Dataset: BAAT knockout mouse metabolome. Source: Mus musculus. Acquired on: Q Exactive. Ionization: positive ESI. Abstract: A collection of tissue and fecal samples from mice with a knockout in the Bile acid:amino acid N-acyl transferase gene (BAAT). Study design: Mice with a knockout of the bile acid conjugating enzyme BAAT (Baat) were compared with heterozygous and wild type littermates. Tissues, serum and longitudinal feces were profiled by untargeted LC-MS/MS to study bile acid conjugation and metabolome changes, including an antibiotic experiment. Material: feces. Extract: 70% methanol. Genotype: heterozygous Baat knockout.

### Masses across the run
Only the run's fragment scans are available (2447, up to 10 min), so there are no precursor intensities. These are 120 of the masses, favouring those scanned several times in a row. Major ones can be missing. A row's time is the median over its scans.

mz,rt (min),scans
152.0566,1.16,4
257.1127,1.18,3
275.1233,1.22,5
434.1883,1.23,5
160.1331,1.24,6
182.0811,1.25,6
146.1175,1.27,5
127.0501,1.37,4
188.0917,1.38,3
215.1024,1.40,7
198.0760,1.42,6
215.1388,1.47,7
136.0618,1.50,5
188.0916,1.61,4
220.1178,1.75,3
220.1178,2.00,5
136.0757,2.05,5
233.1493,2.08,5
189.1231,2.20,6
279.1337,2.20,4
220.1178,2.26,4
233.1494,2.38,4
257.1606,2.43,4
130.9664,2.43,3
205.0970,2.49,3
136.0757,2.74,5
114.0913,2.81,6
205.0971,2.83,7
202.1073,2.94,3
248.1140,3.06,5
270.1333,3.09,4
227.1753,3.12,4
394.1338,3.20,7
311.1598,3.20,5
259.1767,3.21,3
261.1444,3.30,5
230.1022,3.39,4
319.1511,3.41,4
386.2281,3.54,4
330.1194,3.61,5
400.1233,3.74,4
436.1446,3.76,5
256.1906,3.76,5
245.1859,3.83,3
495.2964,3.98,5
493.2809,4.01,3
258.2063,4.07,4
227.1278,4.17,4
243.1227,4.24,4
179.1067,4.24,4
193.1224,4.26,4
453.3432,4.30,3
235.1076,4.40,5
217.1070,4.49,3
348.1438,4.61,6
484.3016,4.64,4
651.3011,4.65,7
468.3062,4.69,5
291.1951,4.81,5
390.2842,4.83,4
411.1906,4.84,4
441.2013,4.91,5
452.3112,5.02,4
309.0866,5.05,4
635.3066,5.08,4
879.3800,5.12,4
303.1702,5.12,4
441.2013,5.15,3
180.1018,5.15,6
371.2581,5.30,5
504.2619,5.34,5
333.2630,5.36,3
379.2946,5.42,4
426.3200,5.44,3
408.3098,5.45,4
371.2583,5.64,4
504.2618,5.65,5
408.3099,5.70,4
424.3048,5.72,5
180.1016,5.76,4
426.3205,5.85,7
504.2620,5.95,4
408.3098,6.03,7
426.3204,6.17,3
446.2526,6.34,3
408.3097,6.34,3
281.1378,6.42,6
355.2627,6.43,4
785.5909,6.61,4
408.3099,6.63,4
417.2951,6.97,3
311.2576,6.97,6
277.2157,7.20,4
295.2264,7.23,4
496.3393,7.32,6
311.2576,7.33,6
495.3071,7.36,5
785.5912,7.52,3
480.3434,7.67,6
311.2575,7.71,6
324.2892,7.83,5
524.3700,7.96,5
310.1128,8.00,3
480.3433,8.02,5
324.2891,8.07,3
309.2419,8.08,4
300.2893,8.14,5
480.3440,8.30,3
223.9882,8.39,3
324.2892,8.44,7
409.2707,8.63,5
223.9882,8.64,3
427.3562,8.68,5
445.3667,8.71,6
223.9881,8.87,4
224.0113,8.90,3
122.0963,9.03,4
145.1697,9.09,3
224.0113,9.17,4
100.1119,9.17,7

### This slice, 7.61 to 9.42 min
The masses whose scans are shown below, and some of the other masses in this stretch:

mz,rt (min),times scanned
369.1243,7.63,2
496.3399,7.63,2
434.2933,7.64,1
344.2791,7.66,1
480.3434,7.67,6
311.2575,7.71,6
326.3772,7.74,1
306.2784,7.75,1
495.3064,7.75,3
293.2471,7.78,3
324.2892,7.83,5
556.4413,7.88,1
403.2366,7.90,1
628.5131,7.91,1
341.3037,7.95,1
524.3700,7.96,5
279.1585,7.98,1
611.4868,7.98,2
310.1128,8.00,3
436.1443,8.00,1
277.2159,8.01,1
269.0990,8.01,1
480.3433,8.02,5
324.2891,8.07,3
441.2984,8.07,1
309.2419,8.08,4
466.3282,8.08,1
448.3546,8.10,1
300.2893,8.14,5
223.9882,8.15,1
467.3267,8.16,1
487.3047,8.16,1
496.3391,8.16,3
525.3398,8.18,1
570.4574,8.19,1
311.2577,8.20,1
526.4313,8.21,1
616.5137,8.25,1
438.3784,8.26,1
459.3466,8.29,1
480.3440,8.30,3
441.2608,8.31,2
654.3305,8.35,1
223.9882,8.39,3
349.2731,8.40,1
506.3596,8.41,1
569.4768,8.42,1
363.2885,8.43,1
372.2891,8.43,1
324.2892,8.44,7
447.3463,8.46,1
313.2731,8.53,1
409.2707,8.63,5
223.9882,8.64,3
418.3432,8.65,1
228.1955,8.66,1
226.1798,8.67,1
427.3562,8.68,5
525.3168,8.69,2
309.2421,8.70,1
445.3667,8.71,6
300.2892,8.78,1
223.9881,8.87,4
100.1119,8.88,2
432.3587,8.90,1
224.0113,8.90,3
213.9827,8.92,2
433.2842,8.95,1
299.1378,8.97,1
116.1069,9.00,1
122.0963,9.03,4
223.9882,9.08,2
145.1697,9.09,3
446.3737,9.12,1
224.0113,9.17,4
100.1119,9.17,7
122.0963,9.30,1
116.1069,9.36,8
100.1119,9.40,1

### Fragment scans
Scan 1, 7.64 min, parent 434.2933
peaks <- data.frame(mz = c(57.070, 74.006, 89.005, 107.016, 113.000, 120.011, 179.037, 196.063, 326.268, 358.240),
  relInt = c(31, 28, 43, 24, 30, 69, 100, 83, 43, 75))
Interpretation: C22H44NO5S+; most likely C22H43NO5S as [M+H]+. No structure assigned. Class: Carboxylic acids and derivatives.
Structure candidates for C22H43NO5S [M+H]+, most likely first:
  CCCCCCCCCCCCCCCC(=O)NC(CSCC(O)CO)C(=O)O 0.50
  CCCCCCCCCCCCCCCC(=O)NC(CSC(CO)CO)C(=O)O 0.09
  other 0.41
Fragment ions:
  57.070 C4H9+
  74.006 C2H4NS+
  89.005 C3H5OS+
  107.016 C3H7O2S+
  120.011 C3H6NO2S+
  179.037 C6H11O4S+
  196.063 C6H14NO4S+
  326.268 C19H36NO3+
  358.240 C19H36NO3S+ (C3H8O2 lost)

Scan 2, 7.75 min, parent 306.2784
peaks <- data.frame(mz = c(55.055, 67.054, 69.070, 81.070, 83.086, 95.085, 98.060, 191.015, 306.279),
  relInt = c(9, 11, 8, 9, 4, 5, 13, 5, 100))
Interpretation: C20H36NO+; most likely C20H35NO as [M+H]+. No structure assigned.
Structure candidates for C20H35NO [M+H]+, most likely first:
  2-[(8Z,11Z)-heptadeca-8,11-dienyl]-4,5-dihydro-1,3-oxazole, CCCCCC=CCC=CCCCCCCCC1=NCCO1 0.49
  other 0.51
Fragment ions:
  55.055 C4H7+
  67.054 C5H7+
  69.070 C5H9+
  81.070 C6H9+
  83.086 C6H11+
  95.085 C7H11+
  98.060 C5H8NO+
  306.279 C20H36NO+ precursor

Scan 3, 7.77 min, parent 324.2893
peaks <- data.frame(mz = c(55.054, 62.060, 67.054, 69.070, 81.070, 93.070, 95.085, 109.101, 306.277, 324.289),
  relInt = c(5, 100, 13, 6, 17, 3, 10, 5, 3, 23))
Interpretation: [M+H]+ of NAE 18:2, C20H37NO2.
Fragment ions:
  55.054 C4H7+
  62.060 C2H8NO+
  67.054 C5H7+
  69.070 C5H9+
  81.070 C6H9+
  95.085 C7H11+
  109.101 C8H13+
  324.289 C20H38NO2+ precursor

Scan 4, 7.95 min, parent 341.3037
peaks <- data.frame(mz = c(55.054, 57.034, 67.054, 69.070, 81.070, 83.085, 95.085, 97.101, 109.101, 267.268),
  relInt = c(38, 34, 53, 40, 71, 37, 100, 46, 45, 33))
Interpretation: Composition C21H41O3+; not identified further.
Structure candidates for C21H40O3 [M+H]+, most likely first:
  (2-heptadec-8-enyl-1,3-dioxolan-4-yl)methanol, CCCCCCCCC=CCCCCCCCC1OCC(CO)O1 0.14
  other 0.86
Fragment ions:
  55.054 C4H7+
  57.034 C3H5O+
  67.054 C5H7+
  69.070 C5H9+
  81.070 C6H9+
  83.085 C6H11+
  95.085 C7H11+
  97.101 C7H13+
  109.101 C8H13+
  267.268 C18H35O+ (C3H6O2 lost)

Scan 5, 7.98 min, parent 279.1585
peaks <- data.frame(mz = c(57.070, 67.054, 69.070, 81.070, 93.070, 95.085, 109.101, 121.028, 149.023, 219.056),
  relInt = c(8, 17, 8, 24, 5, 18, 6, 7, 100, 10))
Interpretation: C16H22O4, [M+H]+: Dibutyl phthalate or an isomer (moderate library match). CCCCOC(=O)c1ccccc1C(=O)OCCCC. Class: Benzene and substituted derivatives.
Fragment ions:
  57.070 C4H9+
  67.054 C5H7+
  69.070 C5H9+
  81.070 C6H9+
  95.085 C7H11+
  109.101 C8H13+
  121.028 C7H5O2+
  149.023 C8H5O3+

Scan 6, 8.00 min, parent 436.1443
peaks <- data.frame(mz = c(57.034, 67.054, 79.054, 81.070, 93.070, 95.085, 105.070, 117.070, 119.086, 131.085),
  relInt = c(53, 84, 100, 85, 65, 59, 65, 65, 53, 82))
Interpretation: The ion is best explained as C17H26NO12+.
Fragment ions:
  57.034 C3H5O+
  67.054 C5H7+
  79.054 C6H7+
  81.070 C6H9+
  93.070 C7H9+
  95.085 C7H11+
  105.070 C8H9+
  117.070 C9H9+
  119.086 C9H11+
  131.085 C10H11+

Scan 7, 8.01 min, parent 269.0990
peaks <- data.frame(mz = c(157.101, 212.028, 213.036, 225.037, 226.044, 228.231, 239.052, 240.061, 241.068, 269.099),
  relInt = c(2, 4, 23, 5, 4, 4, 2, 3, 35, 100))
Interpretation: Best structure, with high confidence: 2,4-Diethyl-thioxanthen-9-one, CCc1cc(CC)c2sc3ccccc3c(=O)c2c1 (C17H16OS, [M+H]+). Class: Benzothiophenes.
Structure candidates for C17H16OS [M+H]+, most likely first:
  2,4-Diethyl-thioxanthen-9-one, CCc1cc(CC)c2sc3ccccc3c(=O)c2c1 0.94
  other 0.06
Fragment ions:
  157.101 C12H13+
  212.028 C13H8OS+•
  213.036 C13H9OS+ (C4H8 lost)
  225.037 C14H9OS+ (C3H8 lost)
  226.044 C14H10OS+•
  239.052 C15H11OS+ (C2H6 lost)
  241.068 C15H13OS+ (C2H4 lost)
  269.099 C17H17OS+ precursor

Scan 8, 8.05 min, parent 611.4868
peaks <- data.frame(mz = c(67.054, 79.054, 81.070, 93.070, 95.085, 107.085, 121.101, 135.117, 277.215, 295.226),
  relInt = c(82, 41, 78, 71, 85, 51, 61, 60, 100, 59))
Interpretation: Ion formula probably C36H67O7+.
Structure candidates for C36H68O8 [M+H-H2O]+, most likely first:
  CCCCCC=CCC(O)C(O)CCCCCCCC(=O)OC(CCCCCCCC(=O)O)C(O)CCCCCCCCO (in silico) 0.07
  CCCCCC=CCC(O)C(O)CCCCCCCC(=O)OC(CCCCCCCC(=O)O)C(O)CC(O)CCCCCC (in silico) 0.06
  other 0.87
Fragment ions:
  67.054 C5H7+
  79.054 C6H7+
  81.070 C6H9+
  93.070 C7H9+
  95.085 C7H11+
  107.085 C8H11+
  121.101 C9H13+
  135.117 C10H15+
  277.215 C18H29O2+
  295.226 C18H31O3+

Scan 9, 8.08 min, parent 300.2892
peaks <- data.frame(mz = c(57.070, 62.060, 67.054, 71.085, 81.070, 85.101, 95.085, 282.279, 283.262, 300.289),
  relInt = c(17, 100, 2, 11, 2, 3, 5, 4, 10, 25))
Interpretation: Neutral formula C18H37NO2 ([M+H]+); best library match Palmitoylethanolamide, SMILES C(O)CNC(=O)CCCCCCCCCCCCCCC. Branching and double-bond position are not determined by this spectrum. Belongs to Organic acids and derivatives / Carboximidic acids and derivatives.
Fragment ions:
  57.070 C4H9+
  62.060 C2H8NO+
  67.054 C5H7+
  71.085 C5H11+
  81.070 C6H9+
  85.101 C6H13+
  95.085 C7H11+
  282.279 C18H36NO+ (H2O lost)
  283.262 C18H35O2+ (NH3 lost)
  300.289 C18H38NO2+ precursor

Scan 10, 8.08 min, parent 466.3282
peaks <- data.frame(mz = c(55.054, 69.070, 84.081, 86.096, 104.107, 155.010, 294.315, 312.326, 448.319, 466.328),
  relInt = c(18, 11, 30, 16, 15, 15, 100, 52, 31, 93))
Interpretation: C23H49NO6P+; most likely C23H48NO6P as [M+H]+. No structure assigned. Class: Glycerophospholipids.
Fragment ions:
  55.054 C4H7+
  69.070 C5H9+
  84.081 C5H10N+
  86.096 C5H12N+
  104.107 C5H14NO+
  155.010 C3H8O5P+
  294.315 C20H40N+
  312.326 C20H42NO+
  448.319 C23H47NO5P+ (H2O lost)
  466.328 C23H49NO6P+ precursor

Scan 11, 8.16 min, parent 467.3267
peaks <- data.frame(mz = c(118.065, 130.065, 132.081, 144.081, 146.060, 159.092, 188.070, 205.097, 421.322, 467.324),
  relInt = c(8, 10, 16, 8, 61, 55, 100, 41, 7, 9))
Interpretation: C29H43N2O3+; most likely C29H42N2O3 as [M+H]+. No structure assigned. Class: Carboxylic acids and derivatives.
Fragment ions:
  118.065 C8H8N+
  130.065 C9H8N+
  132.081 C9H10N+
  144.081 C10H10N+
  146.060 C9H8NO+
  159.092 C10H11N2+
  188.070 C11H10NO2+
  205.097 C11H13N2O2+
  421.322 C28H41N2O+ (CH2O2 lost)
  467.324 C29H43N2O3+ precursor

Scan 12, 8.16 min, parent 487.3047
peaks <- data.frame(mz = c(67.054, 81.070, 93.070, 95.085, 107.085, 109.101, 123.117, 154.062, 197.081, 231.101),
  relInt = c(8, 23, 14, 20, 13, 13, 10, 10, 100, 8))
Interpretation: Composition C29H43O6+; not identified further. Class: Prenol lipids.
Fragment ions:
  67.054 C5H7+
  81.070 C6H9+
  93.070 C7H9+
  95.085 C7H11+
  107.085 C8H11+
  109.101 C8H13+
  123.117 C9H15+
  154.062 C8H10O3+•
  197.081 C10H13O4+
  231.101 C14H15O3+

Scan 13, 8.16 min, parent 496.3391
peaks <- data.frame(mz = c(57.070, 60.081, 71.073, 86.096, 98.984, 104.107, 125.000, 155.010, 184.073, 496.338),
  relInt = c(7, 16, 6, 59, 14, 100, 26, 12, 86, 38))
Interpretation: lysophosphatidylcholine; LPC 16:0; C24H50NO7P; [M+H]+.
Fragment ions:
  57.070 C4H9+
  60.081 C3H10N+
  86.096 C5H12N+
  98.984 H4O4P+
  104.107 C5H14NO+
  125.000 C2H6O4P+
  155.010 C3H8O5P+
  184.073 C5H15NO4P+
  496.338 C24H51NO7P+ precursor

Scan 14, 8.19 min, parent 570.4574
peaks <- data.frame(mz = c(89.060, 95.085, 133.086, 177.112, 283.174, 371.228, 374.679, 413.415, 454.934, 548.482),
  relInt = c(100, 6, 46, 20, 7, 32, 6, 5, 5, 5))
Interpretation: C29H64NO9+; most likely C29H60O9 as [M+NH4]+. No structure assigned. Class: Organooxygen compounds.
Structure candidates for C29H60O9 [M+NH4]+, most likely first:
  CCCCCCCCCCCC(C)OCCOCCOCCOCCOCCOCCOCCOCCO 0.26
  CCCCCCCCCCCCCOCCOCCOCCOCCOCCOCCOCCOCCO 0.14
  CCCCCCCCCCC(CC)OCCOCCOCCOCCOCCOCCOCCOCCO (in silico) 0.04
  CCCCCCC(CCCCCC)OCCOCCOCCOCCOCCOCCOCCOCCO (in silico) 0.03
  other 0.53
Fragment ions:
  89.060 C4H9O2+
  95.085 C7H11+
  133.086 C6H13O3+
  177.112 C8H17O4+
  283.174 C12H27O7+
  371.228 C16H35O9+

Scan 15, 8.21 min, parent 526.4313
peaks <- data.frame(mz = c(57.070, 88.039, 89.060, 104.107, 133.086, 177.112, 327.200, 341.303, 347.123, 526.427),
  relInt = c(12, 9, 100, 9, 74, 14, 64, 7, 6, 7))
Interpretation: C27H60NO8+; most likely C27H56O8 as [M+NH4]+. No structure assigned. Class: Organooxygen compounds.
Structure candidates for C27H56O8 [M+NH4]+, most likely first:
  CCCCCCCCCCCCCOCCOCCOCCOCCOCCOCCOCCO 0.19
  CCCCCCCCCCCC(C)OCCOCCOCCOCCOCCOCCOCCO (in silico) 0.10
  other 0.71
Fragment ions:
  57.070 C4H9+
  327.200 C14H31O8+
  526.427 C27H60NO8+ precursor

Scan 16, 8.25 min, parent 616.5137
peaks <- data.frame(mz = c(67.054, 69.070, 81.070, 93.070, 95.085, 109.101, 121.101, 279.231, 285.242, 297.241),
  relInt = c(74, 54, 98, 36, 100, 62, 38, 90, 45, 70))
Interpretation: Composition C35H70NO7+; not identified further. Class: Fatty Acyls.
Fragment ions:
  67.054 C5H7+
  69.070 C5H9+
  81.070 C6H9+
  93.070 C7H9+
  95.085 C7H11+
  109.101 C8H13+
  121.101 C9H13+
  279.231 C18H31O2+
  285.242 C17H33O3+
  297.241 C18H33O3+

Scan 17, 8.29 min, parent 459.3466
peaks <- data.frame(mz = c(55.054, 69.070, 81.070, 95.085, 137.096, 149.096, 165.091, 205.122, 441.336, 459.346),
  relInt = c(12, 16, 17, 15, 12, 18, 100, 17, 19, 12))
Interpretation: Composition C29H47O4+; not identified further. Class: Prenol lipids.
Fragment ions:
  55.054 C4H7+
  69.070 C5H9+
  81.070 C6H9+
  95.085 C7H11+
  137.096 C9H13O+
  149.096 C10H13O+
  165.091 C10H13O2+
  205.122 C13H17O2+
  441.336 C29H45O3+ (H2O lost)
  459.346 C29H47O4+ precursor

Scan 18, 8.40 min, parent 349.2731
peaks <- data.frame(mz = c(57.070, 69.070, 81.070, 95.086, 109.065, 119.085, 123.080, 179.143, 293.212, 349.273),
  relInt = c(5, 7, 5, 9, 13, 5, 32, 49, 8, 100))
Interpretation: Composition C22H37O3+; not identified further.
Fragment ions:
  57.070 C4H9+
  69.070 C5H9+
  81.070 C6H9+
  95.086 C7H11+
  109.065 C7H9O+
  119.085 C9H11+
  123.080 C8H11O+
  179.143 C12H19O+
  293.212 C18H29O3+ (C4H8 lost)
  349.273 C22H37O3+ precursor

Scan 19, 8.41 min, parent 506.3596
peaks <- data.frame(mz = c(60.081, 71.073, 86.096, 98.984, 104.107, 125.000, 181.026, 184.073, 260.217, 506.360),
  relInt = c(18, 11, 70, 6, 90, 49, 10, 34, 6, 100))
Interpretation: C26H53NO6P+; most likely C26H52NO6P as [M+H]+. No structure assigned. Class: Glycerophospholipids.
Fragment ions:
  60.081 C3H10N+
  86.096 C5H12N+
  98.984 H4O4P+
  104.107 C5H14NO+
  125.000 C2H6O4P+
  181.026 C5H10O5P+
  184.073 C5H15NO4P+
  506.360 C26H53NO6P+ precursor

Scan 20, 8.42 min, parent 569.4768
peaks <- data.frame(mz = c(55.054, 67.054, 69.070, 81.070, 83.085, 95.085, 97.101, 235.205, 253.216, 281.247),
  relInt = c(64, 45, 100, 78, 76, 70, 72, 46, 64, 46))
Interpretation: Ion formula probably C34H65O6+.
Fragment ions:
  55.054 C4H7+
  67.054 C5H7+
  69.070 C5H9+
  81.070 C6H9+
  83.085 C6H11+
  95.085 C7H11+
  97.101 C7H13+
  235.205 C16H27O+
  253.216 C16H29O2+
  281.247 C18H33O2+

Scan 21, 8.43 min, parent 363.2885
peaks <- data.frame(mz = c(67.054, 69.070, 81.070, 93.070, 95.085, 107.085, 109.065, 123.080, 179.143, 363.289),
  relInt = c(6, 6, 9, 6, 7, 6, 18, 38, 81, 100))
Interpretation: Composition C23H39O3+; not identified further. Class: Fatty Acyls.
Fragment ions:
  67.054 C5H7+
  69.070 C5H9+
  81.070 C6H9+
  93.070 C7H9+
  95.085 C7H11+
  107.085 C8H11+
  109.065 C7H9O+
  123.080 C8H11O+
  179.143 C12H19O+
  363.289 C23H39O3+ precursor

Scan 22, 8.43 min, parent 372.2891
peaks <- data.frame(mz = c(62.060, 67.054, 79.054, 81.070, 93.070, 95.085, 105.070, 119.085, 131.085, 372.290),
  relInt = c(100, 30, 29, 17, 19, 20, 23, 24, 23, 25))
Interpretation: NAE 22:6, C24H37NO2, [M+H]+; N-acylethanolamine by its class-specific fragments.
Fragment ions:
  62.060 C2H8NO+
  67.054 C5H7+
  79.054 C6H7+
  81.070 C6H9+
  93.070 C7H9+
  95.085 C7H11+
  105.070 C8H9+
  119.085 C9H11+
  131.085 C10H11+
  372.290 C24H38NO2+ precursor

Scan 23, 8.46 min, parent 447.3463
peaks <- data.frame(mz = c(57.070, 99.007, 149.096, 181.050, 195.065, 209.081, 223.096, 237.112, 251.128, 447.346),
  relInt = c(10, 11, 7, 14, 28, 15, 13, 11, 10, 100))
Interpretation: Composition C28H47O4+; not identified further.
Fragment ions:
  57.070 C4H9+
  99.007 C4H3O3+
  149.096 C10H13O+
  181.050 C9H9O4+
  195.065 C10H11O4+
  209.081 C11H13O4+
  223.096 C12H15O4+
  237.112 C13H17O4+
  251.128 C14H19O4+
  447.346 C28H47O4+ precursor

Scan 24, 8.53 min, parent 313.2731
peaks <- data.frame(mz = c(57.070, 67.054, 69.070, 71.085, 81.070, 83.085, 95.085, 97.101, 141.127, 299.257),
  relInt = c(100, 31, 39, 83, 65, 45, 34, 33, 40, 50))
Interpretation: Level 3: related to the [M+H-H2O]+ ion of 9,10-Dihydroxystearic acid, CCCCCCCCC(O)C(O)CCCCCCCC(=O)O, with +CH2 (+14.0157 Da). That gives C19H37O3+. The scaffold is a hypothesis.
Fragment ions:
  57.070 C4H9+
  67.054 C5H7+
  69.070 C5H9+
  71.085 C5H11+
  81.070 C6H9+
  83.085 C6H11+
  95.085 C7H11+
  97.101 C7H13+
  141.127 C9H17O+
  299.257 C18H35O3+ (CH2 lost)

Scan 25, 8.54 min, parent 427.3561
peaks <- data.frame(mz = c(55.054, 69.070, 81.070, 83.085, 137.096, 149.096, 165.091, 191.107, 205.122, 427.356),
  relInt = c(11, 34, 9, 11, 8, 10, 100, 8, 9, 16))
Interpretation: Composition C29H47O2+; not identified further. Class: Prenol lipids.
Fragment ions:
  55.054 C4H7+
  69.070 C5H9+
  81.070 C6H9+
  83.085 C6H11+
  137.096 C9H13O+
  149.096 C10H13O+
  165.091 C10H13O2+
  191.107 C12H15O2+
  205.122 C13H17O2+
  427.356 C29H47O2+ precursor

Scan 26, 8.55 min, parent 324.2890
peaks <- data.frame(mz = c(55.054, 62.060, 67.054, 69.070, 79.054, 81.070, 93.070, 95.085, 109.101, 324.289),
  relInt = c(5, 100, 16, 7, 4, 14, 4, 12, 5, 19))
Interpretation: [M+H]+ of NAE 18:2, C20H37NO2.
Fragment ions:
  55.054 C4H7+
  62.060 C2H8NO+
  67.054 C5H7+
  69.070 C5H9+
  79.054 C6H7+
  81.070 C6H9+
  93.070 C7H9+
  95.085 C7H11+
  109.101 C8H13+
  324.289 C20H38NO2+ precursor

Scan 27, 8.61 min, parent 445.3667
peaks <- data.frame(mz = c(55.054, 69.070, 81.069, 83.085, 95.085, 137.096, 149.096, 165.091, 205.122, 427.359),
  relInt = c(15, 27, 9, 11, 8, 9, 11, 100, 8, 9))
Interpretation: Composition C29H49O3+; not identified further. Class: Prenol lipids.
Fragment ions:
  55.054 C4H7+
  69.070 C5H9+
  81.069 C6H9+
  83.085 C6H11+
  95.085 C7H11+
  137.096 C9H13O+
  149.096 C10H13O+
  165.091 C10H13O2+
  205.122 C13H17O2+

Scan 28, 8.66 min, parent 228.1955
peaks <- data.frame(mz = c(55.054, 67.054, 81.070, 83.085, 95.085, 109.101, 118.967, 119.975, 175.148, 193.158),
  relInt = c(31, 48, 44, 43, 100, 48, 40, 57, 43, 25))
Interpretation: Composition C13H26NO2+; not identified further.
Fragment ions:
  55.054 C4H7+
  67.054 C5H7+
  81.070 C6H9+
  83.085 C6H11+
  95.085 C7H11+
  109.101 C8H13+
  175.148 C13H19+ (2 H2O + NH3 lost)
  193.158 C13H21O+ (H2O + NH3 lost)

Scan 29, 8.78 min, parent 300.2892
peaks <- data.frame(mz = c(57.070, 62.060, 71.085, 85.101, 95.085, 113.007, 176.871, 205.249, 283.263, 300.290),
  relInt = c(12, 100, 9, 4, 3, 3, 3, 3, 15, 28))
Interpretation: Neutral formula C18H37NO2 ([M+H]+); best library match Palmitoylethanolamide, SMILES CCCCCCCCCCCCCCCC(=O)NCCO. Lipid shorthand: NAE 16:0. Chain, branch and double-bond positions are not determined. Belongs to Carboximidic acids and derivatives.
Fragment ions:
  57.070 C4H9+
  62.060 C2H8NO+
  71.085 C5H11+
  85.101 C6H13+
  95.085 C7H11+
  283.263 C18H35O2+ (NH3 lost)
  300.290 C18H38NO2+ precursor

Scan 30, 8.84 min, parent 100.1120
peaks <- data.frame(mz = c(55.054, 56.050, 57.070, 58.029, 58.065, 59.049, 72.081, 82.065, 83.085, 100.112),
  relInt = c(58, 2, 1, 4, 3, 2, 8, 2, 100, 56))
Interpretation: Composition C6H14N+; not identified further. Class: Organonitrogen compounds.
Fragment ions:
  55.054 C4H7+ (C2H7N lost)
  72.081 C4H10N+ (C2H4 lost)
  83.085 C6H11+ (NH3 lost)
  100.112 C6H14N+ precursor

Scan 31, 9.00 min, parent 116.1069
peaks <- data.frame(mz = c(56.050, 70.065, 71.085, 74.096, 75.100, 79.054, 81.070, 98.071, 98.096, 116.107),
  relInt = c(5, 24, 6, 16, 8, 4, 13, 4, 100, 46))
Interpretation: Composition C6H14NO+; not identified further. Class: Organooxygen compounds.
Fragment ions:
  56.050 C3H6N+ (C3H8O lost)
  70.065 C4H8N+ (C2H6O lost)
  71.085 C5H11+ (CH3NO lost)
  74.096 C4H12N+ (C2H2O lost)
  81.070 C6H9+ (H2O + NH3 lost)
  98.096 C6H12N+ (H2O lost)
  116.107 C6H14NO+ precursor

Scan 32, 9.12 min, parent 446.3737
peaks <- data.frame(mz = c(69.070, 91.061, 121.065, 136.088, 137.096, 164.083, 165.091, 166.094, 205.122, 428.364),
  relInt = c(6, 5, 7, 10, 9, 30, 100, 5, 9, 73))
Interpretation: Ion C27H48N3O2+; neutral C27H47N3O2, RDBE 6; structure open.
Fragment ions:
  69.070 C5H9+
  121.065 C8H9O+
  136.088 C9H12O+•
  137.096 C9H13O+
  164.083 C10H12O2+•
  165.091 C10H13O2+
  205.122 C13H17O2+
  428.364 C27H46N3O+ (H2O lost)

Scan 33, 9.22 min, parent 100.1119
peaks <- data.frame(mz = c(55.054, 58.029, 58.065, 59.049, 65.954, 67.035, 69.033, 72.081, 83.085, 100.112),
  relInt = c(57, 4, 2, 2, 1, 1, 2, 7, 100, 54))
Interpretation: Composition C6H14N+; not identified further. Class: Organonitrogen compounds.
Fragment ions:
  55.054 C4H7+ (C2H7N lost)
  72.081 C4H10N+ (C2H4 lost)
  83.085 C6H11+ (NH3 lost)
  100.112 C6H14N+ precursor

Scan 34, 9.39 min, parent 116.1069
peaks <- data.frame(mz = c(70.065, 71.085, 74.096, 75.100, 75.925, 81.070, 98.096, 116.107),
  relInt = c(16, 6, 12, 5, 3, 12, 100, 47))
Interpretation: Composition C6H14NO+; not identified further. Class: Organooxygen compounds.
Fragment ions:
  70.065 C4H8N+ (C2H6O lost)
  71.085 C5H11+ (CH3NO lost)
  74.096 C4H12N+ (C2H2O lost)
  81.070 C6H9+ (H2O + NH3 lost)
  98.096 C6H12N+ (H2O lost)
  116.107 C6H14NO+ precursor

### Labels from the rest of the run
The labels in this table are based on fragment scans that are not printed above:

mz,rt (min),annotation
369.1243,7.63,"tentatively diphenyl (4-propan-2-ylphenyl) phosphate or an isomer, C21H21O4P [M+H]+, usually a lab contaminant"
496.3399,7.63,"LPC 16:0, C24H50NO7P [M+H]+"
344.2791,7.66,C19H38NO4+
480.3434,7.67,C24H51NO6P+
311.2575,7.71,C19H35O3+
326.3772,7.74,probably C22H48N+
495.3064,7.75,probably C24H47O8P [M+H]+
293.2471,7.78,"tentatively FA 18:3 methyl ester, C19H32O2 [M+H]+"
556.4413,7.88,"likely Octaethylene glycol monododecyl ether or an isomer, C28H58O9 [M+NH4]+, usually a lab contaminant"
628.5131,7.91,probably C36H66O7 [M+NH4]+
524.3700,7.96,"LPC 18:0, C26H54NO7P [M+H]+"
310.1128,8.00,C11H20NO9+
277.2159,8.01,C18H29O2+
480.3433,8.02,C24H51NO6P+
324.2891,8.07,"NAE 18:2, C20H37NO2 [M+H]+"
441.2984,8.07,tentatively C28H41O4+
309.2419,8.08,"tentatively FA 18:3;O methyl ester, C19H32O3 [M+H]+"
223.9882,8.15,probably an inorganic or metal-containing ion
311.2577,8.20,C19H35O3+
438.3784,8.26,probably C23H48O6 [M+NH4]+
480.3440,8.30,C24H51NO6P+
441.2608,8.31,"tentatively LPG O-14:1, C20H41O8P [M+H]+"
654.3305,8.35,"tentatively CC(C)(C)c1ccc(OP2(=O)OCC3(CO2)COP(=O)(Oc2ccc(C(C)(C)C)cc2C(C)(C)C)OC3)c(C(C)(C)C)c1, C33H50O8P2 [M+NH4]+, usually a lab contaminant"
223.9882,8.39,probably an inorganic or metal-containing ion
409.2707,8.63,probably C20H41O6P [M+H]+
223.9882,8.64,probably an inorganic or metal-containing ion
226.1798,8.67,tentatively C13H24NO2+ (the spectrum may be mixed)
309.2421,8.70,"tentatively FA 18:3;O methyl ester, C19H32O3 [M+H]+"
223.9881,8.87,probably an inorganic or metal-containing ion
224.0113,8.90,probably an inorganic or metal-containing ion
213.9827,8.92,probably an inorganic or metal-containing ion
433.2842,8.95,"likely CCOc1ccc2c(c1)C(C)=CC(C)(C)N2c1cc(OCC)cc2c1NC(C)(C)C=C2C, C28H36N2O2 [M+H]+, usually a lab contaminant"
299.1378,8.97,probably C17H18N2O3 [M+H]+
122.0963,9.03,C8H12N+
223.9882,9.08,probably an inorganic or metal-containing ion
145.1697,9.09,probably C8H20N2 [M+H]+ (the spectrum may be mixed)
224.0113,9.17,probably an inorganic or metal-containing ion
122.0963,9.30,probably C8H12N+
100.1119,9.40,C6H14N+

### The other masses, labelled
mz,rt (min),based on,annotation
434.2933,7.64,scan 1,probably C22H43NO5S [M+H]+
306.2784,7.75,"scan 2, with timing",probably [M+H-H2O]+ of the molecule that gives 324.2892 (NAE 18:2)
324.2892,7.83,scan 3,"NAE 18:2, C20H37NO2 [M+H]+"
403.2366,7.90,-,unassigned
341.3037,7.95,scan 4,C21H41O3+
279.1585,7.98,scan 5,"tentatively Dibutyl phthalate or an isomer, C16H22O4 [M+H]+, usually a lab contaminant"
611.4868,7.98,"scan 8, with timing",probably [M+H]+ of the molecule that gives 628.5131 (C36H66O7)
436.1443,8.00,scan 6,C17H26NO12+
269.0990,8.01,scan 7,"2,4-Diethyl-thioxanthen-9-one, C17H16OS [M+H]+, usually a lab contaminant"
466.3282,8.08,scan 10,probably C23H48NO6P [M+H]+
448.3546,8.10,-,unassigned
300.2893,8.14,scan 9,"putatively Palmitoylethanolamide or an isomer, C18H37NO2 [M+H]+"
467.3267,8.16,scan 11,probably C29H42N2O3 [M+H]+
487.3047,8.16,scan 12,C29H43O6+
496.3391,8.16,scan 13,"LPC 16:0, C24H50NO7P [M+H]+"
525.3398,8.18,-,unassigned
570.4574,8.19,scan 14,probably C29H60O9 [M+NH4]+
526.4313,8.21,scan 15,probably C27H56O8 [M+NH4]+
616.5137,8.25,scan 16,C35H70NO7+
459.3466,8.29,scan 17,C29H47O4+
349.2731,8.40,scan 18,C22H37O3+
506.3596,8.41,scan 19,probably C26H52NO6P [M+H]+
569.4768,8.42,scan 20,tentatively C34H65O6+
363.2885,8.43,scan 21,C23H39O3+
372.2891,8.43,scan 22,"NAE 22:6, C24H37NO2 [M+H]+"
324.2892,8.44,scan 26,"NAE 18:2, C20H37NO2 [M+H]+"
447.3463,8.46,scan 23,C28H47O4+
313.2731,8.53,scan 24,C19H37O3+
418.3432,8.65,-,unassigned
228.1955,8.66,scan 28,C13H26NO2+
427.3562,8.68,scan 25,C29H47O2+
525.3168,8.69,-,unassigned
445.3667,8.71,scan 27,C29H49O3+
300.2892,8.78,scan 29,"putatively Palmitoylethanolamide or an isomer, C18H37NO2 [M+H]+"
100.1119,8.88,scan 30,C6H14N+
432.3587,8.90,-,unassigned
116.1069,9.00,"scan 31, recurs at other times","C6H14NO+ (perhaps background, or a peak's tail)"
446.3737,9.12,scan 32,C27H48N3O2+
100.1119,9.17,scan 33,C6H14N+
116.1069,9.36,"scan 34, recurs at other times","C6H14NO+ (perhaps background, or a peak's tail)"

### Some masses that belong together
- At 7.83 min, 2 masses probably come from one molecule, NAE 18:2 (C20H37NO2): 324.2892 [M+H]+ and 306.2784 [M+H-H2O]+.
- At 7.91 min, 2 masses probably come from one molecule, C36H66O7: 628.5131 [M+NH4]+ and 611.4868 [M+H]+.